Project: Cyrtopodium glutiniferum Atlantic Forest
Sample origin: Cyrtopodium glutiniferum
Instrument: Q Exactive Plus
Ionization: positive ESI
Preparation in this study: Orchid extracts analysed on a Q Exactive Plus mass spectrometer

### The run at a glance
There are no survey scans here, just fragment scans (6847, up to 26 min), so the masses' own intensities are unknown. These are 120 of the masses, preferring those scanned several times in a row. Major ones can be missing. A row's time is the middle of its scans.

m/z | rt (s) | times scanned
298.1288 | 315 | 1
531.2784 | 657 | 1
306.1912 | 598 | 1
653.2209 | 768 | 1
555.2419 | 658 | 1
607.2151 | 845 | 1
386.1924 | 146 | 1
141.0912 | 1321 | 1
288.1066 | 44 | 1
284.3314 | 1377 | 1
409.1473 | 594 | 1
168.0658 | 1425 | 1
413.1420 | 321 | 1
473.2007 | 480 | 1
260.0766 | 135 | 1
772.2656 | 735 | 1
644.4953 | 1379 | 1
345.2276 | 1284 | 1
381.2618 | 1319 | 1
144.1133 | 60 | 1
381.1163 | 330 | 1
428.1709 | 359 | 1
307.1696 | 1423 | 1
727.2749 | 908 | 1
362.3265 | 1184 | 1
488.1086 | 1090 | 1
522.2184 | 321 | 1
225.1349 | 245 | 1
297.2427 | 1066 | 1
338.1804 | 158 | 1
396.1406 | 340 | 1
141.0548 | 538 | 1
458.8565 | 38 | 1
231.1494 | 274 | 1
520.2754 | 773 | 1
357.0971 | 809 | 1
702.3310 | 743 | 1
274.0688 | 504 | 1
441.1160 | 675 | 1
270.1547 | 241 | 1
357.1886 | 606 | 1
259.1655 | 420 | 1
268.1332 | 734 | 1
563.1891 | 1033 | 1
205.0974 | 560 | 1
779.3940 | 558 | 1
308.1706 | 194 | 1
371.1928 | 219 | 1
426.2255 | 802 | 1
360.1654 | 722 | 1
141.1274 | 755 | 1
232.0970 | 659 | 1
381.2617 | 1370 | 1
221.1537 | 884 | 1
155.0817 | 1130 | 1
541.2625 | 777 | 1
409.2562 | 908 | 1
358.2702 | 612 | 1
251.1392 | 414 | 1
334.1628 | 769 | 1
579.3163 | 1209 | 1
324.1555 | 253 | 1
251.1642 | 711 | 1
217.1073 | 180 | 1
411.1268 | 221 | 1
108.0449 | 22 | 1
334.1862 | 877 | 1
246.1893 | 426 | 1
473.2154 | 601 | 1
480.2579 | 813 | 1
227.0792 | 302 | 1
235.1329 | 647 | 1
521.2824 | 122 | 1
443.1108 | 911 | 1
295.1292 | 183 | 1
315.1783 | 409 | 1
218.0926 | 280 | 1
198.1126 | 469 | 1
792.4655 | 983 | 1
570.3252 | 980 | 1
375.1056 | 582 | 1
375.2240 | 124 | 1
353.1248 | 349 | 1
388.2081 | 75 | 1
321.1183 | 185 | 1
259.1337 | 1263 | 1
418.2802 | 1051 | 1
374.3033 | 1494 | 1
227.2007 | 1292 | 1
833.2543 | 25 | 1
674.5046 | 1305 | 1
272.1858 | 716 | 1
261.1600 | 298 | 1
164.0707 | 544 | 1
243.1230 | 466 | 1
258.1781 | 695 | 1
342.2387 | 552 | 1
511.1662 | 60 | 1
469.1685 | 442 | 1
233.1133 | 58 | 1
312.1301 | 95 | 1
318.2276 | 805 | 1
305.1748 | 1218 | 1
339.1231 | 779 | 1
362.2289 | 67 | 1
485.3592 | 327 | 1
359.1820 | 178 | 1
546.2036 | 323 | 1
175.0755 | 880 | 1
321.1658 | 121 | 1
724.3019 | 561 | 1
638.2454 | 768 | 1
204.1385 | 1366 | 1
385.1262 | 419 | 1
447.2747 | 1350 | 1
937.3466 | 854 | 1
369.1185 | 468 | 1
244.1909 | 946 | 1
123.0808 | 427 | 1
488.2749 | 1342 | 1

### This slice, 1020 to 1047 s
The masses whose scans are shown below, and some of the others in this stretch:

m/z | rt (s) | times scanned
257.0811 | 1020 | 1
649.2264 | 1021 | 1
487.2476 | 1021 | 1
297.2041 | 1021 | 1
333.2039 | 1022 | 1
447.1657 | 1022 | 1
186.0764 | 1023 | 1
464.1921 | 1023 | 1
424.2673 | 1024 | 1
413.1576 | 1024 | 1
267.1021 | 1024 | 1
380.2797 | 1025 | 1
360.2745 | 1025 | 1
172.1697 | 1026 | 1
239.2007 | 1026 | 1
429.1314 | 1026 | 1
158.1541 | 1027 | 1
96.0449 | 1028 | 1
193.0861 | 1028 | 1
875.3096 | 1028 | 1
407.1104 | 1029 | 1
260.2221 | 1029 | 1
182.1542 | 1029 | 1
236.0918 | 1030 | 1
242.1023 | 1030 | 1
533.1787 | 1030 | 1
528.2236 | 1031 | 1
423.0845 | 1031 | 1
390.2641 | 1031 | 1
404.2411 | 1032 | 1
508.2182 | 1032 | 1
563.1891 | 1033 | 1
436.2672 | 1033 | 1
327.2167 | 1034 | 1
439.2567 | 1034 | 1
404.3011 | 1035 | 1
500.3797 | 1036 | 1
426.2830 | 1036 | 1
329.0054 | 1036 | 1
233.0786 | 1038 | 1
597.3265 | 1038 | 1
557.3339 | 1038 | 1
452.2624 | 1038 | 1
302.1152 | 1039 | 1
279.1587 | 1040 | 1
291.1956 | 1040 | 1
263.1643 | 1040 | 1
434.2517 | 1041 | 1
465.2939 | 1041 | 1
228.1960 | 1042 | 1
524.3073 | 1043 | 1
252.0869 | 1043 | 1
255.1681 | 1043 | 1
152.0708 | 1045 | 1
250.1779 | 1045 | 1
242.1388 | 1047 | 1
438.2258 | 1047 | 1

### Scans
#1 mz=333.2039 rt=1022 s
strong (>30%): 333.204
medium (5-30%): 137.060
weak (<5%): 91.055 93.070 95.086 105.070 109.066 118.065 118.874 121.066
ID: Best ion formula, uncertain: C18H30NaO4+. This scan alone may not settle the call. Estimated probability 0.72.
Fragment ions: 333.204 = C18H30NaO4+ precursor; 137.060 = C8H9O2+ loss of C10H21NaO2; 121.066 = C8H9O+; 109.066 = C7H9O+; 105.070 = C8H9+; 95.086 = C7H11+; 93.070 = C7H9+; 91.055 = C7H7+

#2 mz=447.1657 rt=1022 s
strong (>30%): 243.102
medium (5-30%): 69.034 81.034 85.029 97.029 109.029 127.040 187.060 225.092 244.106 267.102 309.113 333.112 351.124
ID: Ion C23H27O9+, likely [M+H]+ of C23H26O9; structure open. Estimated probability 0.98.
Fragment ions: 351.124 = C21H19O5+; 309.113 = C19H17O4+ loss of C4H10O5; 267.102 = C17H15O3+ loss of C6H12O6; 243.102 = C15H15O3+; 225.092 = C15H13O2+; 187.060 = C8H11O5+; 127.040 = C6H7O3+; 109.029 = C6H5O2+; 97.029 = C5H5O2+; 85.029 = C4H5O2+; 81.034 = C5H5O+; 69.034 = C4H5O+

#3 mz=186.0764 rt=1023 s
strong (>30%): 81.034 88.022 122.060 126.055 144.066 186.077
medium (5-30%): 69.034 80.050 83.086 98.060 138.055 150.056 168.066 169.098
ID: Ion formula C8H12NO4+; adduct and structure open. Estimated probability 1.00.
Fragment ions: 186.077 = C8H12NO4+ precursor; 168.066 = C8H10NO3+ loss of H2O; 150.056 = C8H8NO2+ loss of 2 H2O; 144.066 = C6H10NO3+ loss of C2H2O; 138.055 = C7H8NO2+ loss of CH4O2; 126.055 = C6H8NO2+ loss of C2H4O2; 122.060 = C7H8NO+ loss of CH2O2 + H2O; 98.060 = C5H8NO+ loss of C3H4O3; 83.086 = C6H11+ loss of C2HNO4; 81.034 = C5H5O+ loss of C3H7NO3; 80.050 = C5H6N+ loss of C3H6O4; 69.034 = C4H5O+ loss of C4H7NO3
Structure candidates, most likely first: N-Acetyl-D-Mannosamine, CC(=O)NC(C=O)C(O)C(O)C(O)CO as [M+H-2H2O]+, p=0.21; 2-Acetamidoglucal, CC(=O)NC1=COC(CO)C(O)C1O as [M+H-H2O]+, p=0.06; CC(=O)NC1C2OCC(O2)C(O)C1O as [M+H-H2O]+, p=0.04; something else, p=0.69

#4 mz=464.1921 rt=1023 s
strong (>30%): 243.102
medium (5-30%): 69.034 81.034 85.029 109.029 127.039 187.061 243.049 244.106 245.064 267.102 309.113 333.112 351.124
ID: Comes out with scan 2, and the two masses fit one molecule, C23H26O9, as [M+H]+ there and [M+NH4]+ here. That would make the ion C23H30NO9+.
Fragment ions: 351.124 = C21H19O5+; 267.102 = C17H15O3+ loss of C6H15NO6; 243.102 = C15H15O3+; 187.061 = C8H11O5+; 127.039 = C6H7O3+; 109.029 = C6H5O2+; 85.029 = C4H5O2+; 81.034 = C5H5O+; 69.034 = C4H5O+

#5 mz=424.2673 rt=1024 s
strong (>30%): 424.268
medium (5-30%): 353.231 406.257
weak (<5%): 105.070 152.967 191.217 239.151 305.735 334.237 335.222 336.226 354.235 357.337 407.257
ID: Ion C21H39NNaO6+, likely [M+Na]+ of C21H39NO6; structure open. Estimated probability 0.96.
Fragment ions: 424.268 = C21H39NNaO6+ precursor; 406.257 = C21H37NNaO5+ loss of H2O; 353.231 = C18H34NaO5+ loss of C3H5NO; 334.237 = C18H33NNaO3+ loss of C3H6O3; 239.151 = C10H23O6+ loss of C11H16NNa; 105.070 = C8H9+

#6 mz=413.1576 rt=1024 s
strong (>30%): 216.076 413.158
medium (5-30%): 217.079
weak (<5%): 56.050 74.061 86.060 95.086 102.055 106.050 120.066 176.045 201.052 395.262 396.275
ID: Ion C21H26NaO7+, likely [M+Na]+ of C21H26O7; structure open. Estimated probability 0.97.
Fragment ions: 413.158 = C21H26NaO7+ precursor; 216.076 = C11H13NaO3+•; 201.052 = C10H10NaO3+
Structure candidates for C21H26O7 [M+Na]+, most likely first: C=CCc1cc(OC)c(OC(CO)C(O)c2ccc(O)c(OC)c2)c(OC)c1 (in silico), p=0.07; C=CCc1cc(OC)c(OC(C)C(O)c2cc(O)c(O)c(OC)c2)c(OC)c1 (in silico), p=0.06; something else, p=0.87

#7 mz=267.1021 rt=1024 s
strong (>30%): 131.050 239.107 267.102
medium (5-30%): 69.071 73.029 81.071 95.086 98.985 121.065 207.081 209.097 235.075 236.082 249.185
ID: Ion formula C17H15O3+; adduct and structure open. Estimated probability 0.98.
Fragment ions: 267.102 = C17H15O3+ precursor; 239.107 = C16H15O2+ loss of CO; 209.097 = C15H13O+ loss of C2H2O2; 207.081 = C15H11O+ loss of C2H4O2; 131.050 = C9H7O+ loss of C8H8O2; 121.065 = C8H9O+ loss of C9H6O2; 81.071 = C6H9+ loss of C11H6O3; 73.029 = C3H5O2+ loss of C14H10O; 69.071 = C5H9+ loss of C12H6O3

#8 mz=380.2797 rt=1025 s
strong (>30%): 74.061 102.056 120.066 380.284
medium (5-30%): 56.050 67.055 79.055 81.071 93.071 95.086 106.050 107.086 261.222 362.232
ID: Ion C22H38NO4+, likely [M+H]+ of C22H37NO4; structure open. Estimated probability 0.95. Class: Carboxylic acids and derivatives.
Fragment ions: 380.284 = C22H38NO4+ precursor; 261.222 = C18H29O+ loss of C4H9NO3; 120.066 = C4H10NO3+; 107.086 = C8H11+; 106.050 = C3H8NO3+; 102.056 = C4H8NO2+; 95.086 = C7H11+; 93.071 = C7H9+; 81.071 = C6H9+; 79.055 = C6H7+; 74.061 = C3H8NO+; 67.055 = C5H7+; 56.050 = C3H6N+

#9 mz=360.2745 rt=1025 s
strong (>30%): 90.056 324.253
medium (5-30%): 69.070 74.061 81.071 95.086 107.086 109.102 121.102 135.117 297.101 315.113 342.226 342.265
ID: Ion C19H38NO5+, likely [M+H]+ of C19H37NO5; structure open. Estimated probability 0.93.
Fragment ions: 342.265 = C19H36NO4+ loss of H2O; 135.117 = C10H15+; 121.102 = C9H13+; 109.102 = C8H13+; 107.086 = C8H11+; 95.086 = C7H11+; 90.056 = C3H8NO2+; 81.071 = C6H9+; 74.061 = C3H8NO+; 69.070 = C5H9+

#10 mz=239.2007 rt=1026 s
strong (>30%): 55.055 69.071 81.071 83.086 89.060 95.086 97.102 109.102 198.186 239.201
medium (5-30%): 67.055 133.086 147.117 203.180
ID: Ion formula C15H27O2+; adduct and structure open. Estimated probability 1.00.
Fragment ions: 239.201 = C15H27O2+ precursor; 203.180 = C15H23+ loss of 2 H2O; 109.102 = C8H13+ loss of C7H14O2; 97.102 = C7H13+ loss of C8H14O2; 95.086 = C7H11+ loss of C8H16O2; 83.086 = C6H11+ loss of C9H16O2; 81.071 = C6H9+ loss of C9H18O2; 69.071 = C5H9+ loss of C10H18O2; 67.055 = C5H7+ loss of C10H20O2; 55.055 = C4H7+ loss of C11H20O2

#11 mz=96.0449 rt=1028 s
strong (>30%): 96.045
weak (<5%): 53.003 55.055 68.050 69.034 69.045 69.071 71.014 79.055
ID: Best ion formula, uncertain: C5H6NO+. Estimated probability 0.57.
Fragment ions: 96.045 = C5H6NO+ precursor; 69.034 = C4H5O+ loss of HCN; 68.050 = C4H6N+ loss of CO; 53.003 = C3HO+ loss of C2H5N

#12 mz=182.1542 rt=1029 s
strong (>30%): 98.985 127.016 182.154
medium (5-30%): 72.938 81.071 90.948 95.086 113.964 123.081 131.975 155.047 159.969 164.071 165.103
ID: Best ion formula, uncertain: C11H20NO+. The call may need more than this one scan. Much of the strong signal is not assigned to this ion.

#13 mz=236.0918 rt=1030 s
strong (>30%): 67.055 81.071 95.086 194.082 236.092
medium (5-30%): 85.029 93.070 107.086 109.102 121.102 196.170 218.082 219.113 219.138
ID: Ion formula C12H14NO4+; adduct and structure open. Estimated probability 0.97.
Fragment ions: 236.092 = C12H14NO4+ precursor; 218.082 = C12H12NO3+ loss of H2O; 194.082 = C10H12NO3+ loss of C2H2O; 121.102 = C9H13+ loss of C3HNO4; 107.086 = C8H11+ loss of C4H3NO4; 95.086 = C7H11+ loss of C5H3NO4; 93.070 = C7H9+ loss of C5H5NO4; 85.029 = C4H5O2+ loss of C8H9NO2; 81.071 = C6H9+ loss of C6H5NO4; 67.055 = C5H7+ loss of C7H7NO4

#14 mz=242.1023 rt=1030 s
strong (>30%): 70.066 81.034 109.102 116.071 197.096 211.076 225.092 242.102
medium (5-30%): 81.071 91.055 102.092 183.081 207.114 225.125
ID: Best ion formula, uncertain: C11H16NO5+. Estimated probability 0.65.
Fragment ions: 242.102 = C11H16NO5+ precursor; 116.071 = C5H10NO2+ loss of C6H6O3; 109.102 = C8H13+ loss of C3H3NO5; 102.092 = C5H12NO+ loss of C6H4O4; 91.055 = C7H7+ loss of C4H9NO5; 81.071 = C6H9+ loss of C5H7NO5; 81.034 = C5H5O+ loss of C6H11NO4; 70.066 = C4H8N+ loss of C7H8O5

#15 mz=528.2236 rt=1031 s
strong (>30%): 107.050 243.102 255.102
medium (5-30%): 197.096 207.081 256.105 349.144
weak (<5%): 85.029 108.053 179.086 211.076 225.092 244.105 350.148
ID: Ion C28H34NO9+, likely [M+NH4]+ of C28H30O9; structure open. Estimated probability 0.99.
Fragment ions: 349.144 = C22H21O4+ loss of C6H13NO5; 255.102 = C16H15O3+; 243.102 = C15H15O3+; 207.081 = C15H11O+; 197.096 = C14H13O+; 107.050 = C7H7O+

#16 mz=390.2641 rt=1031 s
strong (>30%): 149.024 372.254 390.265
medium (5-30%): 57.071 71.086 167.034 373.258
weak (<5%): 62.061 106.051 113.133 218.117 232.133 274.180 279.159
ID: Ion formula C23H36NO4+; adduct and structure open. Estimated probability 1.00.
Fragment ions: 390.265 = C23H36NO4+ precursor; 167.034 = C8H7O4+; 149.024 = C8H5O3+; 71.086 = C5H11+; 57.071 = C4H9+

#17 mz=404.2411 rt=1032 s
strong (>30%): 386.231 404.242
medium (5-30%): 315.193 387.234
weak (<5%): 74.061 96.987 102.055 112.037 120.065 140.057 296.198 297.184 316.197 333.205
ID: Ion C21H35NNaO5+, likely [M+Na]+ of C21H35NO5; structure open. Estimated probability 0.97.
Fragment ions: 404.242 = C21H35NNaO5+ precursor; 386.231 = C21H33NNaO4+ loss of H2O; 297.184 = C18H26NaO2+ loss of C3H9NO3

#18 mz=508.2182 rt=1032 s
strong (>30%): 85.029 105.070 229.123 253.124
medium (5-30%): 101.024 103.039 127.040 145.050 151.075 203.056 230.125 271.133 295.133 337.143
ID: Ion C25H34NO10+, likely [M+NH4]+ of C25H30O10; structure open. Estimated probability 0.99.
Fragment ions: 271.133 = C17H19O3+; 253.124 = C17H17O2+; 229.123 = C15H17O2+; 203.056 = C8H11O6+; 151.075 = C9H11O2+; 145.050 = C6H9O4+; 127.040 = C6H7O3+; 105.070 = C8H9+; 103.039 = C4H7O3+; 101.024 = C4H5O3+; 85.029 = C4H5O2+

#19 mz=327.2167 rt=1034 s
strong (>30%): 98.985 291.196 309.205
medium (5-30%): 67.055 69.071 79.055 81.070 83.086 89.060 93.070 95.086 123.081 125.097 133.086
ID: Ion C18H31O5+, likely [M+H]+ of C18H30O5; structure open. Estimated probability 0.73.
Fragment ions: 291.196 = C18H27O3+ loss of 2 H2O; 125.097 = C8H13O+; 123.081 = C8H11O+; 95.086 = C7H11+; 93.070 = C7H9+; 83.086 = C6H11+; 81.070 = C6H9+; 79.055 = C6H7+; 69.071 = C5H9+; 67.055 = C5H7+

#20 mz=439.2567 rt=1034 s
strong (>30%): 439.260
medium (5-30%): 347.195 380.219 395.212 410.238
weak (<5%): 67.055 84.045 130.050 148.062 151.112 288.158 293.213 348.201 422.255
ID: Low-mass fragments fit 151.112 C10H15O+, 130.050 C5H8NO3+.

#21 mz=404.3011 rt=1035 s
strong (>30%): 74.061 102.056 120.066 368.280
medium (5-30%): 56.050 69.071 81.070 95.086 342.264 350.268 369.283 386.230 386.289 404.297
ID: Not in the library, but it fragments like 3-hydroxytetradecanoyl homoserine (CCCCCCCCCCCC(O)CC(=O)NC(CCO)C(=O)O) offset by +58.0419 = +C3H6O. So [M+H]+ of C21H41NO6. The formula is firmer than the structure.
Fragment ions: 368.280 = C21H38NO4+ loss of 2 H2O; 120.066 = C4H10NO3+; 102.056 = C4H8NO2+; 95.086 = C7H11+; 81.070 = C6H9+; 74.061 = C3H8NO+; 69.071 = C5H9+; 56.050 = C3H6N+

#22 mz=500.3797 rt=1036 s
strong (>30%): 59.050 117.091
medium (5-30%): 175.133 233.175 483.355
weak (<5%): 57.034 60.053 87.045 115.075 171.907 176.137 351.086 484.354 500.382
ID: [M+NH4]+ of C24H50O9, probably PPG (8), CC(O)COC(C)COC(C)COC(C)COC(C)COC(C)COC(C)COC(C)CO. Estimated probability 0.70.
Fragment ions: 500.382 = C24H54NO9+ precursor; 483.355 = C24H51O9+ loss of NH3; 175.133 = C9H19O3+; 117.091 = C6H13O2+; 59.050 = C3H7O+; 57.034 = C3H5O+
Structure candidates for C24H50O9 [M+NH4]+, most likely first: PPG (8), CC(O)COC(C)COC(C)COC(C)COC(C)COC(C)COC(C)COC(C)CO, p=0.70; CC(O)COC(C)COC(C)COC(C)COCC(C)OCC(C)OCC(C)OCC(C)O, p=0.06; something else, p=0.24

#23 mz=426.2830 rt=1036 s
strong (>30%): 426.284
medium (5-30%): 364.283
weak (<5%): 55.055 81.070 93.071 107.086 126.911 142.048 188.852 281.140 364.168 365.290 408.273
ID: Comes out with scan 21, and the two masses fit one molecule, C21H41NO6, as [M+H]+ there and [M+Na]+ here. So this ion is probably C21H41NNaO6+.
Fragment ions: 426.284 = C21H41NNaO6+ precursor; 408.273 = C21H39NNaO5+ loss of H2O; 364.283 = C20H39NNaO3+ loss of CH2O3; 142.048 = C4H9NNaO3+; 107.086 = C8H11+; 93.071 = C7H9+; 81.070 = C6H9+; 55.055 = C4H7+

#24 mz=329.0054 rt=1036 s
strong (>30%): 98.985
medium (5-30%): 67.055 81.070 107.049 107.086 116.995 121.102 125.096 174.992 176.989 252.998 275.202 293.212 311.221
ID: Best ion formula, uncertain: C9H19Cl3O4P+. What was isolated is the M+2 isotope of that ion.

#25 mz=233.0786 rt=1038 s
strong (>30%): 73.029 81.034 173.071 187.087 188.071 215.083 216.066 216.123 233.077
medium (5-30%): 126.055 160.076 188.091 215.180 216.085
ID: Low-mass fragments fit 126.055 C6H8NO2+, 81.034 C5H5O+, 73.029 C3H5O2+.

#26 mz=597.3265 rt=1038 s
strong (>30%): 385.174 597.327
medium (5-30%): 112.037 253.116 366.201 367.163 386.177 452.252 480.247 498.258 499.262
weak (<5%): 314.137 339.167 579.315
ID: Ion C30H46N4NaO7+, likely [M+Na]+ of C30H46N4O7; structure open. Estimated probability 0.98.
Fragment ions: 597.327 = C30H46N4NaO7+ precursor; 498.258 = C25H37N3NaO6+ loss of C5H9NO; 366.201 = C16H29N3NaO5+; 314.137 = C16H21NNaO4+; 112.037 = C3H7NNaO2+

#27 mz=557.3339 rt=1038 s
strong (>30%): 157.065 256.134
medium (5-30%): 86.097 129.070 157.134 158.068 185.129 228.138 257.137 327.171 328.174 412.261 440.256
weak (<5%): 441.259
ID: Ion C30H45N4O6+, likely [M+H]+ of C30H44N4O6; structure open. Estimated probability 0.95. Class: Carboxylic acids and derivatives.
Fragment ions: 440.256 = C25H34N3O4+ loss of C5H11NO2; 412.261 = C24H34N3O3+ loss of C6H11NO3; 327.171 = C19H23N2O3+; 256.134 = C16H18NO2+; 185.129 = C9H17N2O2+; 157.134 = C8H17N2O+; 157.065 = C11H9O+; 129.070 = C10H9+; 86.097 = C5H12N+

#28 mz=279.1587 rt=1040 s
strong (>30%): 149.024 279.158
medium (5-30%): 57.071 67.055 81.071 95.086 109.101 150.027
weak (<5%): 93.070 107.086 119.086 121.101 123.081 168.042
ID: [M+H]+ of C16H22O4. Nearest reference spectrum Dibutyl phthalate, CCCCOC(=O)c1ccccc1C(=O)OCCCC; the fit is partial, so an isomer is as likely. Ambiguous: Diisobutyl phthalate (CC(C)COC(=O)c1ccccc1C(=O)OCC(C)C) fits too. Compound class: Benzenoids / Benzene and substituted derivatives.
Fragment ions: 279.158 = C16H23O4+ precursor; 149.024 = C8H5O3+ loss of C8H18O; 121.101 = C9H13+ loss of C7H10O4; 119.086 = C9H11+ loss of C7H12O4; 109.101 = C8H13+ loss of C8H10O4; 95.086 = C7H11+ loss of C9H12O4; 81.071 = C6H9+ loss of C10H14O4; 67.055 = C5H7+; 57.071 = C4H9+

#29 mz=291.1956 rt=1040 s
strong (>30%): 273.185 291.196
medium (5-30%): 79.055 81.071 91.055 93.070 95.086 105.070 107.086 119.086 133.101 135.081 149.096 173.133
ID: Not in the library, but it fragments like 8-[3-oxo-2-[(E)-pent-2-enyl]cyclopenten-1-yl]octanoic acid (CCC=CCC1=C(CCCCCCCC(=O)O)CCC1=O) offset by -2.0157 = -H2. Formula C18H26O3, [M+H]+. Reads as two fewer hydrogens (one more ring or double bond). The link is tentative.
Fragment ions: 291.196 = C18H27O3+ precursor; 273.185 = C18H25O2+ loss of H2O; 173.133 = C13H17+ loss of C5H10O3; 149.096 = C10H13O+ loss of C8H14O2; 135.081 = C9H11O+ loss of C9H16O2; 133.101 = C10H13+ loss of C8H14O3; 119.086 = C9H11+ loss of C9H16O3; 107.086 = C8H11+ loss of C10H16O3; 105.070 = C8H9+ loss of C10H18O3; 95.086 = C7H11+ loss of C11H16O3; 93.070 = C7H9+ loss of C11H18O3; 91.055 = C7H7+; 81.071 = C6H9+; 79.055 = C6H7+

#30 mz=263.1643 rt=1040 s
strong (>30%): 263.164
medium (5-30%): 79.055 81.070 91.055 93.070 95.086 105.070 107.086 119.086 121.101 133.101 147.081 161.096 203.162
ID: Ion formula C16H23O3+; adduct and structure open. Estimated probability 1.00.
Fragment ions: 263.164 = C16H23O3+ precursor; 161.096 = C11H13O+ loss of C5H10O2; 147.081 = C10H11O+ loss of C6H12O2; 133.101 = C10H13+ loss of C6H10O3; 121.101 = C9H13+ loss of C7H10O3; 119.086 = C9H11+ loss of C7H12O3; 107.086 = C8H11+ loss of C8H12O3; 105.070 = C8H9+ loss of C8H14O3; 95.086 = C7H11+ loss of C9H12O3; 93.070 = C7H9+ loss of C9H14O3; 91.055 = C7H7+ loss of C9H16O3; 81.070 = C6H9+ loss of C10H14O3; 79.055 = C6H7+ loss of C10H16O3

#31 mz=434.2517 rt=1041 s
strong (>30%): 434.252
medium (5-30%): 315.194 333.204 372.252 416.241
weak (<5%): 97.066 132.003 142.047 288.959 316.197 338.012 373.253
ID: Ion C22H37NNaO6+, likely [M+Na]+ of C22H37NO6; structure open. Estimated probability 0.93.
Fragment ions: 434.252 = C22H37NNaO6+ precursor; 372.252 = C21H35NNaO3+ loss of CH2O3; 315.194 = C18H28NaO3+ loss of C4H9NO3; 142.047 = C4H9NNaO3+; 97.066 = C6H9O+

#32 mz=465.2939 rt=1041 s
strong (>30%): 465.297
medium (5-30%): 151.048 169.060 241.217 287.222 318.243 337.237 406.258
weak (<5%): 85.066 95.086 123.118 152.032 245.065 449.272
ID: Ion C23H42N2NaO6+, likely [M+Na]+ of C23H42N2O6; structure open. Estimated probability 0.96. Class: Carboxylic acids and derivatives.
Fragment ions: 465.297 = C23H42N2NaO6+ precursor; 406.258 = C21H37NNaO5+ loss of C2H5NO; 337.237 = C18H34NaO4+ loss of C5H8N2O2; 241.217 = C15H29O2+; 169.060 = C5H10N2NaO3+; 152.032 = C5H7NNaO3+; 151.048 = C5H8N2NaO2+; 123.118 = C9H15+; 95.086 = C7H11+; 85.066 = C5H9O+

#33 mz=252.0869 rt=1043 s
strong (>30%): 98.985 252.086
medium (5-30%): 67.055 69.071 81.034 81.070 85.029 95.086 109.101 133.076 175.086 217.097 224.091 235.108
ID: Best ion formula, uncertain: C12H14NO5+. The call may need more than this one scan.

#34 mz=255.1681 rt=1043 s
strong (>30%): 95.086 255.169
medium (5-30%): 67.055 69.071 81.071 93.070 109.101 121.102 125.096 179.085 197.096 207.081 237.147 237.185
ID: Low-mass fragments fit 69.071 C5H9+.

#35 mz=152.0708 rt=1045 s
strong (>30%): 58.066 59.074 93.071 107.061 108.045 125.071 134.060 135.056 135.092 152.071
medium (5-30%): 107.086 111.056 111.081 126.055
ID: Ion formula C8H10NO2+; adduct and structure open.

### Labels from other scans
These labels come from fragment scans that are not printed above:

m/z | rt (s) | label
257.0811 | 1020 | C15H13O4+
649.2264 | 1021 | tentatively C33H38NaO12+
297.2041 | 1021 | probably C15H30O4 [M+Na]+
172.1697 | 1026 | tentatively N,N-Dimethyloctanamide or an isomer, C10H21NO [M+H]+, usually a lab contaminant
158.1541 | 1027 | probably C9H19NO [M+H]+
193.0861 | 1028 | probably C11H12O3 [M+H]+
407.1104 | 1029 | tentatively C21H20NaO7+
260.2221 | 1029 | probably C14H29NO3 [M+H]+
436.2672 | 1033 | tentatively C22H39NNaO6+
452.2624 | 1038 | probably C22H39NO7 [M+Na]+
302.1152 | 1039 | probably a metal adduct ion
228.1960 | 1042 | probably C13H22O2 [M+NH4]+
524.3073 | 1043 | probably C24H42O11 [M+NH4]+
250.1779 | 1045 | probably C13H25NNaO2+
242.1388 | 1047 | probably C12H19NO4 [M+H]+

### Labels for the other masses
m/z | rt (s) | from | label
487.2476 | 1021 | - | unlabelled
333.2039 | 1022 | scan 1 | tentatively C18H30NaO4+
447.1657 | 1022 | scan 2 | probably C23H26O9 [M+H]+
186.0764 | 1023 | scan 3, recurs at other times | C8H12NO4+ (perhaps background, or a peak's tail)
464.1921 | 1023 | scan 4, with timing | probably [M+NH4]+ of the molecule that gives 447.1657 (C23H26O9)
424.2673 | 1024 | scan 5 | probably C21H39NO6 [M+Na]+
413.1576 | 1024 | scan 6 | probably C21H26O7 [M+Na]+
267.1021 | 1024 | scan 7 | C17H15O3+
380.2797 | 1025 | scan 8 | probably C22H37NO4 [M+H]+
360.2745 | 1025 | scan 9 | probably C19H37NO5 [M+H]+
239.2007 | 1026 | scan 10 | C15H27O2+
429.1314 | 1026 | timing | probably [M+K]+ of the molecule that gives 413.1576 (C21H26O7)
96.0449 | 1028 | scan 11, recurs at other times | tentatively C5H6NO+ (perhaps background, or a peak's tail)
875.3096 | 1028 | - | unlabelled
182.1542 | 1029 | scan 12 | tentatively C11H20NO+ (the spectrum may be mixed)
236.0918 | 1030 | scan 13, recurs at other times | C12H14NO4+ (perhaps background, or a peak's tail)
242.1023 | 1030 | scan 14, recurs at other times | tentatively C11H16NO5+ (perhaps background, or a peak's tail)
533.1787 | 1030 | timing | probably [M+Na]+ of the molecule that gives 528.2236 (C28H30O9)
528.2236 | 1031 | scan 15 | probably C28H30O9 [M+NH4]+
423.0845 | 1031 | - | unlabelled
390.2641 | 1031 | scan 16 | C23H36NO4+
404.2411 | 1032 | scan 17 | probably C21H35NO5 [M+Na]+
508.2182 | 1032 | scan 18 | probably C25H30O10 [M+NH4]+
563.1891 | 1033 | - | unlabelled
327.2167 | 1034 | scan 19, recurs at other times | probably C18H30O5 [M+H]+ (perhaps background, or a peak's tail)
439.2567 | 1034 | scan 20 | unlabelled
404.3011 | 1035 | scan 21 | probably C21H41NO6 [M+H]+
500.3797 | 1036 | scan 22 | likely PPG (8), C24H50O9 [M+NH4]+, usually a lab contaminant
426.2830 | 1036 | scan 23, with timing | probably [M+Na]+ of the molecule that gives 404.3011 (C21H41NO6)
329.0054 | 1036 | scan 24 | perhaps an isotope peak of C9H19Cl3O4P+
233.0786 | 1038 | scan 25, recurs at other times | unlabelled (perhaps background, or a peak's tail)
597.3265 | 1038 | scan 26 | probably C30H46N4O7 [M+Na]+
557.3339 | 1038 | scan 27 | probably C30H44N4O6 [M+H]+
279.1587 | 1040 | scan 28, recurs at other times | tentatively Dibutyl phthalate or an isomer, C16H22O4 [M+H]+, usually a lab contaminant (perhaps background, or a peak's tail)
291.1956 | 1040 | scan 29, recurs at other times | probably C18H26O3 [M+H]+ (perhaps background, or a peak's tail)
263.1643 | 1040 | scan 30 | C16H23O3+
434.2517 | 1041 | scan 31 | probably C22H37NO6 [M+Na]+
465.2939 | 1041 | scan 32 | probably C23H42N2O6 [M+Na]+
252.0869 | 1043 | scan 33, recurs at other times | tentatively C12H14NO5+ (perhaps background, or a peak's tail)
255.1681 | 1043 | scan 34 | unlabelled
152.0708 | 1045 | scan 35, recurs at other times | probably C8H10NO2+ (perhaps background, or a peak's tail)
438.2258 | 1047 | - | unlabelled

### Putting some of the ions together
- At 1022 s, 2 masses probably come from one molecule, C23H26O9: 447.1657 [M+H]+ and 464.1921 [M+NH4]+.
- At 1024 s, 2 masses probably come from one molecule, C21H26O7: 413.1576 [M+Na]+ and 429.1314 [M+K]+.
- At 1031 s, 2 masses probably come from one molecule, C28H30O9: 528.2236 [M+NH4]+ and 533.1787 [M+Na]+.
- At 1035 s, 2 masses probably come from one molecule, C21H41NO6: 404.3011 [M+H]+ and 426.2830 [M+Na]+.